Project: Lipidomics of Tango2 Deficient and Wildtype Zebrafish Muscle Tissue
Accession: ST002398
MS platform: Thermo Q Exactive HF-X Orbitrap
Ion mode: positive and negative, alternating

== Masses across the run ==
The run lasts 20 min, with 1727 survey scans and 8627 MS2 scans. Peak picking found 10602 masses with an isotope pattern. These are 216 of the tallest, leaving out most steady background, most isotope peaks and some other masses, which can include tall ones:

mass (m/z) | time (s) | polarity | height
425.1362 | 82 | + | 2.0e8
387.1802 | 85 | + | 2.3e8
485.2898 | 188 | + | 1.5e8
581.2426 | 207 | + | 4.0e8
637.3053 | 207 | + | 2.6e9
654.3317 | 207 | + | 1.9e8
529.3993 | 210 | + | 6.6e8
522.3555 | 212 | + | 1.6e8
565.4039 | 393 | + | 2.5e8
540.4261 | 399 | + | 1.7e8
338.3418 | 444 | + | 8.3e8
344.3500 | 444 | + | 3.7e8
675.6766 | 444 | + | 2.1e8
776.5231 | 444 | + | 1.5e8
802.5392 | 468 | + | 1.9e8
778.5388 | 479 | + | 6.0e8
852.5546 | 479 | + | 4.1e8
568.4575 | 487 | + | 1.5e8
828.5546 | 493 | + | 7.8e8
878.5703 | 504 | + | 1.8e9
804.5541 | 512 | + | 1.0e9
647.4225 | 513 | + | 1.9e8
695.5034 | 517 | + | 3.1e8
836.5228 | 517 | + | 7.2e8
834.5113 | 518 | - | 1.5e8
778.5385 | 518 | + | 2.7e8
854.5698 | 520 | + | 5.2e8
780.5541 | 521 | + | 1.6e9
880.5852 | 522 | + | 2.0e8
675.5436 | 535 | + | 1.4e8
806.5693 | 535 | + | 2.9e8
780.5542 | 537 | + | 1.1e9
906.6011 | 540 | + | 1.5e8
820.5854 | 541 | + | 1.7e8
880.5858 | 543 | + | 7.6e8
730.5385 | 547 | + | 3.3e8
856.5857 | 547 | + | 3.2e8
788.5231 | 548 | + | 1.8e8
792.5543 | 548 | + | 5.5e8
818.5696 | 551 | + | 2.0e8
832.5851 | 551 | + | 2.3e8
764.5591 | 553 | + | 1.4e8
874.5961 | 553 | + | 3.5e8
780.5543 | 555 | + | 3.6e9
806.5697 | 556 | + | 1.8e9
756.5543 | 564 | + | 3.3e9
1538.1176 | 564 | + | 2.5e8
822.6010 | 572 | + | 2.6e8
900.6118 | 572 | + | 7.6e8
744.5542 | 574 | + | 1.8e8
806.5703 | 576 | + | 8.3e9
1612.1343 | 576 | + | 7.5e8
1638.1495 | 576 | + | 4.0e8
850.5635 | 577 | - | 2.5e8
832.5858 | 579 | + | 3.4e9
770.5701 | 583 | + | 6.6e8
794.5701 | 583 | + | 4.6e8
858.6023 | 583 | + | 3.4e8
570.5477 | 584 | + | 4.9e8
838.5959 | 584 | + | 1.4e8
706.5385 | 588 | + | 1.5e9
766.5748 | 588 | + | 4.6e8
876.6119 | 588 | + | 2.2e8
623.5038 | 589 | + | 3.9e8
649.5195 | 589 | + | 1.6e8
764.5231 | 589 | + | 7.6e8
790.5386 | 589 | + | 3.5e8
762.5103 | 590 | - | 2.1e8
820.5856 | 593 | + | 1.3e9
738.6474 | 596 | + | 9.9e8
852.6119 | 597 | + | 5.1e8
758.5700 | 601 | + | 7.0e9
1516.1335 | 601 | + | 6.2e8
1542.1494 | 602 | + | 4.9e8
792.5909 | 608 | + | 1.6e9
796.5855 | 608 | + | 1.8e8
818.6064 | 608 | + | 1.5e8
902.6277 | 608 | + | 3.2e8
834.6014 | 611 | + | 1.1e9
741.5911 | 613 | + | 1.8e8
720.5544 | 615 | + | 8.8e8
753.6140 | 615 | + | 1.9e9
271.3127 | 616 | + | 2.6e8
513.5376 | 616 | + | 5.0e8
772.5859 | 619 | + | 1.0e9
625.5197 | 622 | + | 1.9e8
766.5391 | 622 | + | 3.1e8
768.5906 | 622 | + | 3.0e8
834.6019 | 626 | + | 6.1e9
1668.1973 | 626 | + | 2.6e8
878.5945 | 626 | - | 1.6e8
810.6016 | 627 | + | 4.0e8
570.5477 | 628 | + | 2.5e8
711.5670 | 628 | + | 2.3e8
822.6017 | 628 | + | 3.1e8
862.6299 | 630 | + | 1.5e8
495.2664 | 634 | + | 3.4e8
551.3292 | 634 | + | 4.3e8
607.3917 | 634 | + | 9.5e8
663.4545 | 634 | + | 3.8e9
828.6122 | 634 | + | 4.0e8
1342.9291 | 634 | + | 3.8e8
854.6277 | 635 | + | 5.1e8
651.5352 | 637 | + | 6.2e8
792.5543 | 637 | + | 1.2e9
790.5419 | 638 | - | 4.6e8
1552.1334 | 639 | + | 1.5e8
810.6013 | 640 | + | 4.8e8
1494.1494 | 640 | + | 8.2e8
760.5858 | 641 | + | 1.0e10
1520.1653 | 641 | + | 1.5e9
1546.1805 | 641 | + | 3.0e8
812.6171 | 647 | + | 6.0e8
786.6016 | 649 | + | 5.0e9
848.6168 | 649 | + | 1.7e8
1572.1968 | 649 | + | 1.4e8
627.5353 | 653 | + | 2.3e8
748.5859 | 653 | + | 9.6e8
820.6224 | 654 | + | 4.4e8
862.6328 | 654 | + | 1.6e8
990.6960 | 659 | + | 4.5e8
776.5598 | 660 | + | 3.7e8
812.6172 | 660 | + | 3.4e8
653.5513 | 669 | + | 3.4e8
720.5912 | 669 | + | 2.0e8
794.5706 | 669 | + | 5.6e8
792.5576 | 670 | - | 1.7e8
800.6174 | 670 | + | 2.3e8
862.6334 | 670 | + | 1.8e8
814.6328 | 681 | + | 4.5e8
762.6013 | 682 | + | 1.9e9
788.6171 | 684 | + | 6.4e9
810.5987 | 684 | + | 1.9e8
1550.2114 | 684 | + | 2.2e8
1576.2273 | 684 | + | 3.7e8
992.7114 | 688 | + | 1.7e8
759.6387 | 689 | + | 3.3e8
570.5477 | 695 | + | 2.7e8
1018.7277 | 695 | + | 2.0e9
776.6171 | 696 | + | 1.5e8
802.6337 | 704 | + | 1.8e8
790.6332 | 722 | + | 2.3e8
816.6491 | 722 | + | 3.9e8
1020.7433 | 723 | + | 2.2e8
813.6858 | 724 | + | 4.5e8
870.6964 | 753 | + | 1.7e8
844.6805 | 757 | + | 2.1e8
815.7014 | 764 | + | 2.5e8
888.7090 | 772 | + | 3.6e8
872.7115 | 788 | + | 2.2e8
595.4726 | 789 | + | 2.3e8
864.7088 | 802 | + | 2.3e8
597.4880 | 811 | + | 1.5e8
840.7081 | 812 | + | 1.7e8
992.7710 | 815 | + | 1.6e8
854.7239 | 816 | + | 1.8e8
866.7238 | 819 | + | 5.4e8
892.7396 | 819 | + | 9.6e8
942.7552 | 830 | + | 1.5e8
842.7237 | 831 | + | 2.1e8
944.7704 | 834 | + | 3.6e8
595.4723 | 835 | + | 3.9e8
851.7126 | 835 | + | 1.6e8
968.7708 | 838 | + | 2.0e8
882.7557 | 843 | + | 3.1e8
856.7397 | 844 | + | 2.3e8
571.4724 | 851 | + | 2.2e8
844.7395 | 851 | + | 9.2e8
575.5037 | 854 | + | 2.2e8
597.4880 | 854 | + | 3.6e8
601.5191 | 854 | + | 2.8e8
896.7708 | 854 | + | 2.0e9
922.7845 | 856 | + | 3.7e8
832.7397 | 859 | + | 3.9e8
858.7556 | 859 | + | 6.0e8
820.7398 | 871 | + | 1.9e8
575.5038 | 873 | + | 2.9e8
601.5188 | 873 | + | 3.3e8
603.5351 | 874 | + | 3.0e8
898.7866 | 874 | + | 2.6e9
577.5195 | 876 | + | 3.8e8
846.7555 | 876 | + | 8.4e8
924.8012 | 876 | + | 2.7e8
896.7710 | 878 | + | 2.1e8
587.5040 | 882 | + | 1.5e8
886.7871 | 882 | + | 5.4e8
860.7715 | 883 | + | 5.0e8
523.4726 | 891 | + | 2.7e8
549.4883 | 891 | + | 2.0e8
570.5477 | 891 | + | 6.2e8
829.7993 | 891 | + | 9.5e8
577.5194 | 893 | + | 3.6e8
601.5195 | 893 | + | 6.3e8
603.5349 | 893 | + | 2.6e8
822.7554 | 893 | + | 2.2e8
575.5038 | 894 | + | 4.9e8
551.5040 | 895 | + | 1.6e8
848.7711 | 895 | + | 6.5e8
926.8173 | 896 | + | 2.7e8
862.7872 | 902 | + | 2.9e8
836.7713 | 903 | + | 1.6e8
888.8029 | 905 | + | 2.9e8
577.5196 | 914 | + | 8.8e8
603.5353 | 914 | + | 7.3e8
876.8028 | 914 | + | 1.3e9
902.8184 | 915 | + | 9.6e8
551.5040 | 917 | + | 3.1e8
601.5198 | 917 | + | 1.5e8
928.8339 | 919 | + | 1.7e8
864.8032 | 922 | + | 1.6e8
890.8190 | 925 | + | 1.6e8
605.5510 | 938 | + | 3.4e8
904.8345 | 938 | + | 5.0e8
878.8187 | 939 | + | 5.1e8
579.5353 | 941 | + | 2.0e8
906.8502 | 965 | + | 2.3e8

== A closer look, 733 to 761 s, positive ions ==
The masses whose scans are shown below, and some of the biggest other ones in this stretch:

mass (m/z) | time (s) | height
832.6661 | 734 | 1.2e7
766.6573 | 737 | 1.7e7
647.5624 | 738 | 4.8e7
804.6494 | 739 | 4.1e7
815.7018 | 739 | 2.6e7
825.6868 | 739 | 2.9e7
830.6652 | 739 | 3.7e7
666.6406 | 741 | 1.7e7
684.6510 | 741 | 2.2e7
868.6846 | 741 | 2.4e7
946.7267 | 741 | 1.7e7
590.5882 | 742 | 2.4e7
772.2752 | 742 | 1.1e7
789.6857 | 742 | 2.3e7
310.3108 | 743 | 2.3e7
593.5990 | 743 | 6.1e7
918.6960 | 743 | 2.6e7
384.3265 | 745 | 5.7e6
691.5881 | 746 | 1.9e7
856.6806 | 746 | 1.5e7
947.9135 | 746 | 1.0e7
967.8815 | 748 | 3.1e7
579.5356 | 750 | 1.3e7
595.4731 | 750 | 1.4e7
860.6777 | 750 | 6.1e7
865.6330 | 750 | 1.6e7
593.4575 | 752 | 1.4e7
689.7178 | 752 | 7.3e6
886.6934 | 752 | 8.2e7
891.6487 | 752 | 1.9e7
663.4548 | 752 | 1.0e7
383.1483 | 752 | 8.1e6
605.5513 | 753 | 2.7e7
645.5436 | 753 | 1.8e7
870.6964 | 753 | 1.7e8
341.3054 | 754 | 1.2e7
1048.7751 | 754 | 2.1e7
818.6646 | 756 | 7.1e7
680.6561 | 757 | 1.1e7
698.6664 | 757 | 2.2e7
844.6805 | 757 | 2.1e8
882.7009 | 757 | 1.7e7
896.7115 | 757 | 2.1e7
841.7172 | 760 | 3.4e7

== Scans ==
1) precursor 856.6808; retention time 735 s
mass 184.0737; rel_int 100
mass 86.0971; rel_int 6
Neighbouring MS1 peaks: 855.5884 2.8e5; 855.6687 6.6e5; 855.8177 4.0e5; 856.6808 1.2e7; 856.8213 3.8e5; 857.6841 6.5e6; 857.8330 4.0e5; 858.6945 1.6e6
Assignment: C49H95NO8P+; most likely C49H94NO8P as [M+H]+. No structure assigned. (p = 0.99). Class: Glycerophospholipids.
Fragment ions: m/z 86.0971 C5H12N+; m/z 184.0737 C5H15NO4P+

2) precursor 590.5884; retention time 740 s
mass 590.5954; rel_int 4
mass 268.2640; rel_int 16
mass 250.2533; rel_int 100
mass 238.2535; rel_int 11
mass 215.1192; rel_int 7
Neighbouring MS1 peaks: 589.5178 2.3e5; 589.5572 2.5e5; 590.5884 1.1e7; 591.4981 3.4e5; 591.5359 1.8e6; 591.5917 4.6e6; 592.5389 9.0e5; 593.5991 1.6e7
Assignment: Composition C39H76NO2+; not identified further. (p = 1.00).
Fragment ions: m/z 238.2535 C16H32N+; m/z 250.2533 C17H32N+; m/z 268.2640 C17H34NO+; m/z 590.5954 C39H76NO2+ (precursor)

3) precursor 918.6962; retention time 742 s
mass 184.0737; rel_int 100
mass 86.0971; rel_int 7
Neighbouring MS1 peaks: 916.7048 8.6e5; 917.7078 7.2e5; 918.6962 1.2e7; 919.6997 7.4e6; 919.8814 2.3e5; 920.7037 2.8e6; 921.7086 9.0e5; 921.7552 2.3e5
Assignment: C54H97NO8P+; most likely C54H96NO8P as [M+H]+. No structure assigned. (p = 1.00). Class: Glycerophospholipids.
Fragment ions: m/z 86.0971 C5H12N+; m/z 184.0737 C5H15NO4P+

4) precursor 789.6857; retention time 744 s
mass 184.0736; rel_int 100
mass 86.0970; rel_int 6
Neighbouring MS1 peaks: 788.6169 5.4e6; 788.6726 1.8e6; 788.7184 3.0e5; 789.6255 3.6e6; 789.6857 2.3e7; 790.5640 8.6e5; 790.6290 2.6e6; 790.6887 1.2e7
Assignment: sphingomyelin; SM 40:0;O2; C45H93N2O6P; [M+H]+.
Fragment ions: m/z 86.0970 C5H12N+; m/z 184.0736 C5H15NO4P+

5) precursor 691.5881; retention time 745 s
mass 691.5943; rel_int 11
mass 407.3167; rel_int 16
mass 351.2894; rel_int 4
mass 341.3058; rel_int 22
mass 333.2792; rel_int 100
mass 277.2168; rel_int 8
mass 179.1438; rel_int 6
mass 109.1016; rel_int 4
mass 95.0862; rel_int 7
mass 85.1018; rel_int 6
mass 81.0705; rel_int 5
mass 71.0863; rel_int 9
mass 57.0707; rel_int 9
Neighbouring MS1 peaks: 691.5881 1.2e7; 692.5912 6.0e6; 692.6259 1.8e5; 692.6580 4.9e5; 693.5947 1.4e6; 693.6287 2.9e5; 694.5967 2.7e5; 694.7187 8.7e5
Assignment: C43H79O6+; most likely C43H78O6 as [M+H]+. No structure assigned. (p = 0.91).
Fragment ions: m/z 57.0707 C4H9+; m/z 71.0863 C5H11+; m/z 81.0705 C6H9+; m/z 85.1018 C6H13+; m/z 95.0862 C7H11+; m/z 109.1016 C8H13+; m/z 179.1438 C12H19O+; m/z 277.2168 C18H29O2+; m/z 333.2792 C22H37O2+; m/z 341.3058 C21H41O3+; m/z 351.2894 C22H39O3+; m/z 407.3167 C25H43O4+; m/z 691.5943 C43H79O6+ (precursor)

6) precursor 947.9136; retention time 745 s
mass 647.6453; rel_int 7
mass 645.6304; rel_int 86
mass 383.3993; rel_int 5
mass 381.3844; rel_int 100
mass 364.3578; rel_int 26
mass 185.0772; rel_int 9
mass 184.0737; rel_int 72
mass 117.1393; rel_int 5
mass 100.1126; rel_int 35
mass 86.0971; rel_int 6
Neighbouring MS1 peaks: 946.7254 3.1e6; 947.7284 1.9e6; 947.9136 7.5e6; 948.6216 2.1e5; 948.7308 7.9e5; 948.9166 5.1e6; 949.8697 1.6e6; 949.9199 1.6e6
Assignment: Low-mass fragments fit 117.1393 C6H17N2+, 100.1126 C6H14N+, 86.0971 C5H12N+.

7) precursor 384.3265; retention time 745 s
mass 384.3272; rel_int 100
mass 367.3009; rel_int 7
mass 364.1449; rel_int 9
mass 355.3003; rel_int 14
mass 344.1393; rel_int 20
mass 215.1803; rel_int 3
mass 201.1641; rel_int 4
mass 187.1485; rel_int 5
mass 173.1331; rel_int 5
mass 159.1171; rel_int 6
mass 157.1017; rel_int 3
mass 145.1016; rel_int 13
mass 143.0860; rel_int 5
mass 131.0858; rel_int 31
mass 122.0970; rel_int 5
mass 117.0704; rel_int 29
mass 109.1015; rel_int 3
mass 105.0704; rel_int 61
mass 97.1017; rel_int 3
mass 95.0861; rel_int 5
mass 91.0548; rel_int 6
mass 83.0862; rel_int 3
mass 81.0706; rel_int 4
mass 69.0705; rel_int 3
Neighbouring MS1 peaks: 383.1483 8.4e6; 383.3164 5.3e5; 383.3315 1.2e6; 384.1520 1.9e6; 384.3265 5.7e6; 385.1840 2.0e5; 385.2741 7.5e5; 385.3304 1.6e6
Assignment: Best ion formula, uncertain: C26H42NO+. (p = 0.76).
Fragment ions: m/z 69.0705 C5H9+; m/z 81.0706 C6H9+; m/z 83.0862 C6H11+; m/z 91.0548 C7H7+; m/z 95.0861 C7H11+; m/z 97.1017 C7H13+; m/z 105.0704 C8H9+; m/z 109.1015 C8H13+; m/z 117.0704 C9H9+; m/z 122.0970 C8H12N+; m/z 131.0858 C10H11+; m/z 143.0860 C11H11+; m/z 145.1016 C11H13+; m/z 157.1017 C12H13+; m/z 159.1171 C12H15+; m/z 173.1331 C13H17+; m/z 187.1485 C14H19+ (loss of C12H23NO); m/z 201.1641 C15H21+ (loss of C11H21NO); m/z 215.1803 C16H23+ (loss of C10H19NO); m/z 355.3003 C25H39O+ (loss of CH3N); m/z 367.3009 C26H39O+ (loss of NH3); m/z 384.3272 C26H42NO+ (precursor)

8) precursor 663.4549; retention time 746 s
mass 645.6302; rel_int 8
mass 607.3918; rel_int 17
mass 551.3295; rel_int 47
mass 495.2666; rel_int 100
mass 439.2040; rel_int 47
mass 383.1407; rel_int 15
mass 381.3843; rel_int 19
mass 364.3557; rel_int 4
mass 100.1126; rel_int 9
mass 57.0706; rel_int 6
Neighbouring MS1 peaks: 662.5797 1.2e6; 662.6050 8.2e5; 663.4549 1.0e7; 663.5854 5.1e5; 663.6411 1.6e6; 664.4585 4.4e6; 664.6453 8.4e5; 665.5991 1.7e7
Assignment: Tentative: Tris(2,4-di-tert-butylphenyl)phosphate (C42H63O4P, [M+H]+), CC(C)(C)c1ccc(OP(=O)(Oc2ccc(C(C)(C)C)cc2C(C)(C)C)Oc2ccc(C(C)(C)C)cc2C(C)(C)C)c(C(C)(C)C)c1, or a close isomer.
Fragment ions: m/z 383.1407 C22H24O4P+; m/z 439.2040 C26H32O4P+; m/z 495.2666 C30H40O4P+ (loss of C12H24); m/z 551.3295 C34H48O4P+ (loss of C8H16); m/z 607.3918 C38H56O4P+ (loss of C4H8)

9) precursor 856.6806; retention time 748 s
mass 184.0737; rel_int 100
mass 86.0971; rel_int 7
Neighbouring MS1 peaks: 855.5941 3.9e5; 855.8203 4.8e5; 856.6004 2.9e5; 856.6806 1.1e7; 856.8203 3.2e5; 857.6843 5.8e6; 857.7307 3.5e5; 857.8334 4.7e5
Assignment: C49H95NO8P+; most likely C49H94NO8P as [M+H]+. No structure assigned. (p = 0.99). Class: Glycerophospholipids.
Fragment ions: m/z 86.0971 C5H12N+; m/z 184.0737 C5H15NO4P+

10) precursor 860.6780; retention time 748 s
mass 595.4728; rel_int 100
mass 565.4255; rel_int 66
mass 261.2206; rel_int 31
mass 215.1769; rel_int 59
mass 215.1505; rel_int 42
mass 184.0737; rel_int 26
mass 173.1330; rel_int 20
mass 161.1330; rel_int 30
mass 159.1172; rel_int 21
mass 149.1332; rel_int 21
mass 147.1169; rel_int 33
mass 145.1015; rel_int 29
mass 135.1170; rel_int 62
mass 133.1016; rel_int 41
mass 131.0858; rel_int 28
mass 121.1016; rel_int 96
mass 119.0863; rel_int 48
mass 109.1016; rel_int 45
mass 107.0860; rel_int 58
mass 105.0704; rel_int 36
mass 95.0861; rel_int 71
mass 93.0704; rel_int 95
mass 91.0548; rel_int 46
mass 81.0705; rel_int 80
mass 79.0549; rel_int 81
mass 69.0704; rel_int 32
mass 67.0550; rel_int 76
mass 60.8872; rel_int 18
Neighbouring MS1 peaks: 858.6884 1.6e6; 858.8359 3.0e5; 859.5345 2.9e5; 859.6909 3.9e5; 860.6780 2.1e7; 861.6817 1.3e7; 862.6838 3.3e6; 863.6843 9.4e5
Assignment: [M+NH4]+ of TG 52:10, C55H86O6 (rule-based lipid annotation).
Fragment ions: m/z 67.0550 C5H7+; m/z 69.0704 C5H9+; m/z 79.0549 C6H7+; m/z 81.0705 C6H9+; m/z 91.0548 C7H7+; m/z 93.0704 C7H9+; m/z 95.0861 C7H11+; m/z 105.0704 C8H9+; m/z 107.0860 C8H11+; m/z 109.1016 C8H13+; m/z 119.0863 C9H11+; m/z 121.1016 C9H13+; m/z 131.0858 C10H11+; m/z 133.1016 C10H13+; m/z 135.1170 C10H15+; m/z 145.1015 C11H13+; m/z 147.1169 C11H15+; m/z 149.1332 C11H17+; m/z 159.1172 C12H15+; m/z 161.1330 C12H17+; m/z 173.1330 C13H17+; m/z 565.4255 C37H57O4+; m/z 595.4728 C39H63O4+

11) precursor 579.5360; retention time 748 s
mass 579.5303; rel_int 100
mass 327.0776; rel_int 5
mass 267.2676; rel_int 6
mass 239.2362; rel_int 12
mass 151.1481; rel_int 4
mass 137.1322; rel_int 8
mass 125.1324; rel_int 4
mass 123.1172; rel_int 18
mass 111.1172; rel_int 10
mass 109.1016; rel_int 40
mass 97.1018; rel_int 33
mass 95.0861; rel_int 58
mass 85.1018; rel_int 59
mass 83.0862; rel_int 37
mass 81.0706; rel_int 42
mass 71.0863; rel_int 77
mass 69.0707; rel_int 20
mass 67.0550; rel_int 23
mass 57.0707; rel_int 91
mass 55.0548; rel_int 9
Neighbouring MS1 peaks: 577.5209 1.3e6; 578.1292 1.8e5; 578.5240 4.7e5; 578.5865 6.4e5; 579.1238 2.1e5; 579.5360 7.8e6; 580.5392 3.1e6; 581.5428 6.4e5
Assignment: Precursor ion composition C37H71O4+; no structure assigned.
Fragment ions: m/z 55.0548 C4H7+; m/z 57.0707 C4H9+; m/z 67.0550 C5H7+; m/z 69.0707 C5H9+; m/z 71.0863 C5H11+; m/z 81.0706 C6H9+; m/z 83.0862 C6H11+; m/z 85.1018 C6H13+; m/z 95.0861 C7H11+; m/z 97.1018 C7H13+; m/z 109.1016 C8H13+; m/z 111.1172 C8H15+; m/z 123.1172 C9H15+; m/z 125.1324 C9H17+; m/z 137.1322 C10H17+; m/z 151.1481 C11H19+; m/z 579.5303 C37H71O4+ (precursor)

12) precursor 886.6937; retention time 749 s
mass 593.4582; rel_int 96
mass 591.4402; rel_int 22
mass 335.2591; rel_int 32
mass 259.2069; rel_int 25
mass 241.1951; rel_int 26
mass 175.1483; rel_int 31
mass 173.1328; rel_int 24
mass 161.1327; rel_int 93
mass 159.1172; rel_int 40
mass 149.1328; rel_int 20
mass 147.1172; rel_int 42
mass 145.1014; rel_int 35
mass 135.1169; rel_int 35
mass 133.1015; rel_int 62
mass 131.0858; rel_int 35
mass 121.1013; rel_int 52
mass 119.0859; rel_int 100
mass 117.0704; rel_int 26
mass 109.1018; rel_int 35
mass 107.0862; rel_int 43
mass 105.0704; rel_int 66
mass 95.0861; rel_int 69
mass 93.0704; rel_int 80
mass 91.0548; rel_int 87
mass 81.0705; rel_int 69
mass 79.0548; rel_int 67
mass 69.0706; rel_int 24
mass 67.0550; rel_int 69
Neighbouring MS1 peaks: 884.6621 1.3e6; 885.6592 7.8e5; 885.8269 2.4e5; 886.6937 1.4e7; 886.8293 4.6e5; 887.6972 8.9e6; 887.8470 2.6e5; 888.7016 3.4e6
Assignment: [M+NH4]+ of TG 54:11, C57H88O6 (rule-based lipid annotation). Only the total of carbons and double bonds is known.
Fragment ions: m/z 67.0550 C5H7+; m/z 69.0706 C5H9+; m/z 79.0548 C6H7+; m/z 81.0705 C6H9+; m/z 91.0548 C7H7+; m/z 93.0704 C7H9+; m/z 95.0861 C7H11+; m/z 105.0704 C8H9+; m/z 107.0862 C8H11+; m/z 109.1018 C8H13+; m/z 117.0704 C9H9+; m/z 119.0859 C9H11+; m/z 121.1013 C9H13+; m/z 131.0858 C10H11+; m/z 133.1015 C10H13+; m/z 135.1169 C10H15+; m/z 145.1014 C11H13+; m/z 147.1172 C11H15+; m/z 149.1328 C11H17+; m/z 159.1172 C12H15+; m/z 161.1327 C12H17+; m/z 173.1328 C13H17+; m/z 175.1483 C13H19+; m/z 241.1951 C18H25+; m/z 259.2069 C18H27O+; m/z 335.2591 C21H35O3+; m/z 591.4402 C39H59O4+; m/z 593.4582 C39H61O4+

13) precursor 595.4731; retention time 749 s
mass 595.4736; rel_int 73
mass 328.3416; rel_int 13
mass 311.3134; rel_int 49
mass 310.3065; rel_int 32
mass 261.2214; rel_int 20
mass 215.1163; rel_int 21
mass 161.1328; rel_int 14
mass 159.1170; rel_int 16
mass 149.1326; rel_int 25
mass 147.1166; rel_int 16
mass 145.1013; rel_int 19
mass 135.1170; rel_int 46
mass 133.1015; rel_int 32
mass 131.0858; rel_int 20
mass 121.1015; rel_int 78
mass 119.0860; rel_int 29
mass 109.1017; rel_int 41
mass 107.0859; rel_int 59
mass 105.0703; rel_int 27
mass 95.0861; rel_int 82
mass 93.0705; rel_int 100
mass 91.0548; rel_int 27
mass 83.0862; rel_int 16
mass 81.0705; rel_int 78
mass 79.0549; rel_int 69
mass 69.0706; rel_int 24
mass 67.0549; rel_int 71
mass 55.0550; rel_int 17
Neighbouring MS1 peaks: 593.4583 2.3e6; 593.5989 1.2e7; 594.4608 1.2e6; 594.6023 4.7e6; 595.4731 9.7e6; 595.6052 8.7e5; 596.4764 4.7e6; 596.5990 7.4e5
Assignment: Composition C39H63O4+; not identified further. (p = 1.00).
Fragment ions: m/z 55.0550 C4H7+; m/z 67.0549 C5H7+; m/z 69.0706 C5H9+; m/z 79.0549 C6H7+; m/z 81.0705 C6H9+; m/z 83.0862 C6H11+; m/z 91.0548 C7H7+; m/z 93.0705 C7H9+; m/z 95.0861 C7H11+; m/z 105.0703 C8H9+; m/z 107.0859 C8H11+; m/z 109.1017 C8H13+; m/z 119.0860 C9H11+; m/z 121.1015 C9H13+; m/z 131.0858 C10H11+; m/z 133.1015 C10H13+; m/z 135.1170 C10H15+; m/z 145.1013 C11H13+; m/z 147.1166 C11H15+; m/z 149.1326 C11H17+; m/z 159.1170 C12H15+; m/z 161.1328 C12H17+; m/z 261.2214 C18H29O+; m/z 595.4736 C39H63O4+ (precursor)

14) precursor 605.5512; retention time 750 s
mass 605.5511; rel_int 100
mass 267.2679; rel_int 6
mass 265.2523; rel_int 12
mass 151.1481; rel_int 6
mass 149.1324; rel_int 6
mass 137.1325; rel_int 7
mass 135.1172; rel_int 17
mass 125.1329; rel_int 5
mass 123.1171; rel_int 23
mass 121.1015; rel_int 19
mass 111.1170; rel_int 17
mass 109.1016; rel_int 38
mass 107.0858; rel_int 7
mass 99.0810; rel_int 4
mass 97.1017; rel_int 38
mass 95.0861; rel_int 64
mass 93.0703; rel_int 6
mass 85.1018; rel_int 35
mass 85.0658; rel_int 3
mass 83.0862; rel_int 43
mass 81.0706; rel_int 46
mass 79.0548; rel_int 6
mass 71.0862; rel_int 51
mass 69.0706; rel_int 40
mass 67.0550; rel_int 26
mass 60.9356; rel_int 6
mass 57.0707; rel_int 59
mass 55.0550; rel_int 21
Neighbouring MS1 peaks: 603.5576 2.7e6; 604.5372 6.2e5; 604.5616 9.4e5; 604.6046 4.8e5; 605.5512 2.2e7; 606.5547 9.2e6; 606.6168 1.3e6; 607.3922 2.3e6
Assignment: Composition C39H73O4+; not identified further. (p = 1.00). Class: Glycerolipids.
Fragment ions: m/z 55.0550 C4H7+; m/z 57.0707 C4H9+; m/z 67.0550 C5H7+; m/z 69.0706 C5H9+; m/z 71.0862 C5H11+; m/z 79.0548 C6H7+; m/z 81.0706 C6H9+; m/z 83.0862 C6H11+; m/z 85.0658 C5H9O+; m/z 85.1018 C6H13+; m/z 93.0703 C7H9+; m/z 95.0861 C7H11+; m/z 97.1017 C7H13+; m/z 99.0810 C6H11O+; m/z 107.0858 C8H11+; m/z 109.1016 C8H13+; m/z 111.1170 C8H15+; m/z 121.1015 C9H13+; m/z 123.1171 C9H15+; m/z 125.1329 C9H17+; m/z 135.1172 C10H15+; m/z 137.1325 C10H17+; m/z 149.1324 C11H17+; m/z 151.1481 C11H19+; m/z 265.2523 C18H33O+; m/z 267.2679 C18H35O+; m/z 605.5511 C39H73O4+ (precursor)

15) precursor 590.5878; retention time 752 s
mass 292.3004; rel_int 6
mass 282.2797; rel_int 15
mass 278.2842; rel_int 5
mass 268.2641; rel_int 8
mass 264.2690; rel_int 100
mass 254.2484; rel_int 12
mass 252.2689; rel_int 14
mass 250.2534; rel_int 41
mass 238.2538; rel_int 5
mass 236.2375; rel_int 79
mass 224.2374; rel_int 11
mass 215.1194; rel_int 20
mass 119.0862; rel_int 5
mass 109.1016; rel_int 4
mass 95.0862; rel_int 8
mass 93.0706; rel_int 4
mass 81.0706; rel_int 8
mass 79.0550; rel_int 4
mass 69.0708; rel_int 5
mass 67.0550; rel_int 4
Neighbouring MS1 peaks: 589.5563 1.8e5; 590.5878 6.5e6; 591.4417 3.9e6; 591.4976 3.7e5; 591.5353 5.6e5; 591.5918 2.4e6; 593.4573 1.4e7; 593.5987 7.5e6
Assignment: Level 3: Cer 39:1;O2 | C39H77NO3 | [M+H-H2O]+. Sum composition; the individual chains are not resolved.
Fragment ions: m/z 67.0550 C5H7+; m/z 69.0708 C5H9+; m/z 79.0550 C6H7+; m/z 81.0706 C6H9+; m/z 93.0706 C7H9+; m/z 95.0862 C7H11+; m/z 109.1016 C8H13+; m/z 119.0862 C9H11+; m/z 224.2374 C15H30N+; m/z 236.2375 C16H30N+; m/z 238.2538 C16H32N+; m/z 250.2534 C17H32N+; m/z 252.2689 C17H34N+; m/z 254.2484 C16H32NO+; m/z 264.2690 C18H34N+; m/z 268.2641 C17H34NO+; m/z 278.2842 C19H36N+; m/z 282.2797 C18H36NO+; m/z 292.3004 C20H38N+

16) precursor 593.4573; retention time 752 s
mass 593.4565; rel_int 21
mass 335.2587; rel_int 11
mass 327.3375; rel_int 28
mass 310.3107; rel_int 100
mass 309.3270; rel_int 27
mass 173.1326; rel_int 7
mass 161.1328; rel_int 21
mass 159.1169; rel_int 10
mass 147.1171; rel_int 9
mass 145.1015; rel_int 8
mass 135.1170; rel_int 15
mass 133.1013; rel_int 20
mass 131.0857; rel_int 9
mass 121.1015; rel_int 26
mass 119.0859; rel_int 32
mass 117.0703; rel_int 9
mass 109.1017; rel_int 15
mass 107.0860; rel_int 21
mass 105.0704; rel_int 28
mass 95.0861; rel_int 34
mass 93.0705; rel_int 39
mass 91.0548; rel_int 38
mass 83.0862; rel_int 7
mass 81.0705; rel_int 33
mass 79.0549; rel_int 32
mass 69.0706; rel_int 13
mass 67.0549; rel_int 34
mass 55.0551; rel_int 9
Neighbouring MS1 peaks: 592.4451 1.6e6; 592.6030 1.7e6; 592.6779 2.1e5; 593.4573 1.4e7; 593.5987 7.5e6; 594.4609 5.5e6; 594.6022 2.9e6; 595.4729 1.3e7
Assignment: Appears at about the same time as scan 12, whose fragments include this mass, so it may be a piece formed before the scan. Without that clue: Composition C39H61O4+; not identified further. (p = 0.91).
Fragment ions: m/z 55.0551 C4H7+; m/z 67.0549 C5H7+; m/z 69.0706 C5H9+; m/z 79.0549 C6H7+; m/z 81.0705 C6H9+; m/z 83.0862 C6H11+; m/z 91.0548 C7H7+; m/z 93.0705 C7H9+; m/z 95.0861 C7H11+; m/z 105.0704 C8H9+; m/z 107.0860 C8H11+; m/z 109.1017 C8H13+; m/z 117.0703 C9H9+; m/z 119.0859 C9H11+; m/z 121.1015 C9H13+; m/z 131.0857 C10H11+; m/z 133.1013 C10H13+; m/z 135.1170 C10H15+; m/z 145.1015 C11H13+; m/z 147.1171 C11H15+; m/z 159.1169 C12H15+; m/z 161.1328 C12H17+; m/z 173.1326 C13H17+; m/z 335.2587 C21H35O3+; m/z 593.4565 C39H61O4+ (precursor)

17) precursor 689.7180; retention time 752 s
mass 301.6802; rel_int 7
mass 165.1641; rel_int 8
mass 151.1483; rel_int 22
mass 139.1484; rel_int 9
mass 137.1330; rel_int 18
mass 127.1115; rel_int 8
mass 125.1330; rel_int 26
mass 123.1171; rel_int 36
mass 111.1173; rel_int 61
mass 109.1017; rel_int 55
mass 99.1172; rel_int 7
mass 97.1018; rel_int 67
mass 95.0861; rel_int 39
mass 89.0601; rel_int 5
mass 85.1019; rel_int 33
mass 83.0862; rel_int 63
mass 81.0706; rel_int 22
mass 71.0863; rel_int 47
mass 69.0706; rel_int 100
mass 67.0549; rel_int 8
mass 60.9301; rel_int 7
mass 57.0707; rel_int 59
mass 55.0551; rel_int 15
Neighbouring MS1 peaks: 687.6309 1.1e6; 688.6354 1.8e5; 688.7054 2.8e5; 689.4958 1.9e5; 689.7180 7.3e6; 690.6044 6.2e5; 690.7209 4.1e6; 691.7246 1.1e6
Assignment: C47H93O2+ fits the precursor's mass; [M+H]+ of C47H92O2. Structure not assigned.
Fragment ions: m/z 55.0551 C4H7+; m/z 57.0707 C4H9+; m/z 67.0549 C5H7+; m/z 69.0706 C5H9+; m/z 71.0863 C5H11+; m/z 81.0706 C6H9+; m/z 83.0862 C6H11+; m/z 85.1019 C6H13+; m/z 95.0861 C7H11+; m/z 97.1018 C7H13+; m/z 99.1172 C7H15+; m/z 109.1017 C8H13+; m/z 111.1173 C8H15+; m/z 123.1171 C9H15+; m/z 125.1330 C9H17+; m/z 127.1115 C8H15O+; m/z 137.1330 C10H17+; m/z 139.1484 C10H19+; m/z 151.1483 C11H19+; m/z 165.1641 C12H21+

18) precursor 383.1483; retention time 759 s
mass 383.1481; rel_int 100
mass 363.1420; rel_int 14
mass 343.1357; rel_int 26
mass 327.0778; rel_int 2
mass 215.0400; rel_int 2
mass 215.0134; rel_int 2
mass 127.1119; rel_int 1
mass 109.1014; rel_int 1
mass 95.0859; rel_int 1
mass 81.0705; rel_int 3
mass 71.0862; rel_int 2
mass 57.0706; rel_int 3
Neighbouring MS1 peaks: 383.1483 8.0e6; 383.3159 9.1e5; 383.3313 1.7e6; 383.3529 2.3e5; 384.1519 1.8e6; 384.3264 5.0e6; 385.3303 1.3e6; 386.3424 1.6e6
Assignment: Precursor loses HF to 363.1420. Low-mass fragments fit 95.0859 C7H11+, 81.0705 C6H9+, 71.0862 C5H11+, 57.0706 C4H9+.

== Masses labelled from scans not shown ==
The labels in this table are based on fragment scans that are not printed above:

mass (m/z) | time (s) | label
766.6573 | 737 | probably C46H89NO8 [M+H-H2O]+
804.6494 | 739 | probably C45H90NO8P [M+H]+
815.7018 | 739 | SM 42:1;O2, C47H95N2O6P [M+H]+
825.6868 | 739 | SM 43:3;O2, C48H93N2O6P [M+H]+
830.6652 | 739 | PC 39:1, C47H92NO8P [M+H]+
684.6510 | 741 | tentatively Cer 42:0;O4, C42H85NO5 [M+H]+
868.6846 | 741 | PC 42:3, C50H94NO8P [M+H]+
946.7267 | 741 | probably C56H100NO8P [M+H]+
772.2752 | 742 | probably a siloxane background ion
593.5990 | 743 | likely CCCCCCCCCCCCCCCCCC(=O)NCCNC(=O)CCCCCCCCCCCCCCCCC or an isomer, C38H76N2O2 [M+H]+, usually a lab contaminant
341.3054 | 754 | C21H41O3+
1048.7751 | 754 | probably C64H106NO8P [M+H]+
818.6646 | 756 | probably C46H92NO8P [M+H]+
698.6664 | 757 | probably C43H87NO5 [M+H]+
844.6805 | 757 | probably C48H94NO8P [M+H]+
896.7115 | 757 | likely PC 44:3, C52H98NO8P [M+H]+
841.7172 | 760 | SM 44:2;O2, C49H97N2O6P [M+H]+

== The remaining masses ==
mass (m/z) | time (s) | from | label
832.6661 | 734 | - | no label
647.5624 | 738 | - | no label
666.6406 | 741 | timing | probably [M+H-H2O]+ of the molecule that gives 684.6510 (tentatively Cer 42:0;O4)
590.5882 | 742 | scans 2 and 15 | Cer 39:1;O2, C39H77NO3 [M+H-H2O]+
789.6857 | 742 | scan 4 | SM 40:0;O2, C45H93N2O6P [M+H]+
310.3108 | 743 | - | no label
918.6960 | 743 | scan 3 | probably C54H96NO8P [M+H]+
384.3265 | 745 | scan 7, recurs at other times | tentatively C26H42NO+ (perhaps background, or a peak's tail)
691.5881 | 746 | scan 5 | probably C43H78O6 [M+H]+
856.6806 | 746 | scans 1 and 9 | probably C49H94NO8P [M+H]+
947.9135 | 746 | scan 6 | no label
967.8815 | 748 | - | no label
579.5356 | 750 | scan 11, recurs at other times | C37H71O4+ (perhaps background, or a peak's tail)
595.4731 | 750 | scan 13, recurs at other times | C39H63O4+ (perhaps background, or a peak's tail)
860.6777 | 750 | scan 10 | TG 52:10, C55H86O6 [M+NH4]+
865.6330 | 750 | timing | probably [M+Na]+ of the molecule that gives 860.6777 (TG 52:10)
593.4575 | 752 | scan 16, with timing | C39H61O4+, probably an in-source fragment of the molecule that gives 886.6934 (TG 54:11)
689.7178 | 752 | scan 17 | probably C47H92O2 [M+H]+
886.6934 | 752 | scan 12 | TG 54:11, C57H88O6 [M+NH4]+
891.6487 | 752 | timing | probably [M+Na]+ of the molecule that gives 886.6934 (TG 54:11)
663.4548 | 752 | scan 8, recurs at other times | tentatively Tris(2,4-di-tert-butylphenyl)phosphate or an isomer, C42H63O4P [M+H]+, usually a lab contaminant (perhaps background, or a peak's tail)
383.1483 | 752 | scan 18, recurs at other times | no label (perhaps background, or a peak's tail)
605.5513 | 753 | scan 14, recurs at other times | C39H73O4+ (perhaps background, or a peak's tail)
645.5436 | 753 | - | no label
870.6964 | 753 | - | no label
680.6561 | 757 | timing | probably [M+H-H2O]+ of the molecule that gives 698.6664 (C43H87NO5)
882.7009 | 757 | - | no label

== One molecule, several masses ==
- At 741 s, 2 masses probably come from one molecule, tentatively Cer 42:0;O4 (C42H85NO5): 684.6510 [M+H]+ and 666.6406 [M+H-H2O]+.
- At 750 s, 2 masses probably come from one molecule, TG 52:10 (C55H86O6): 860.6777 [M+NH4]+ and 865.6330 [M+Na]+.
- At 752 s, 3 masses probably come from one molecule, TG 54:11 (C57H88O6): 886.6934 [M+NH4]+, 891.6487 [M+Na]+ and 593.4575 fragment.
- At 757 s, 2 masses probably come from one molecule, C43H87NO5: 698.6664 [M+H]+ and 680.6561 [M+H-H2O]+.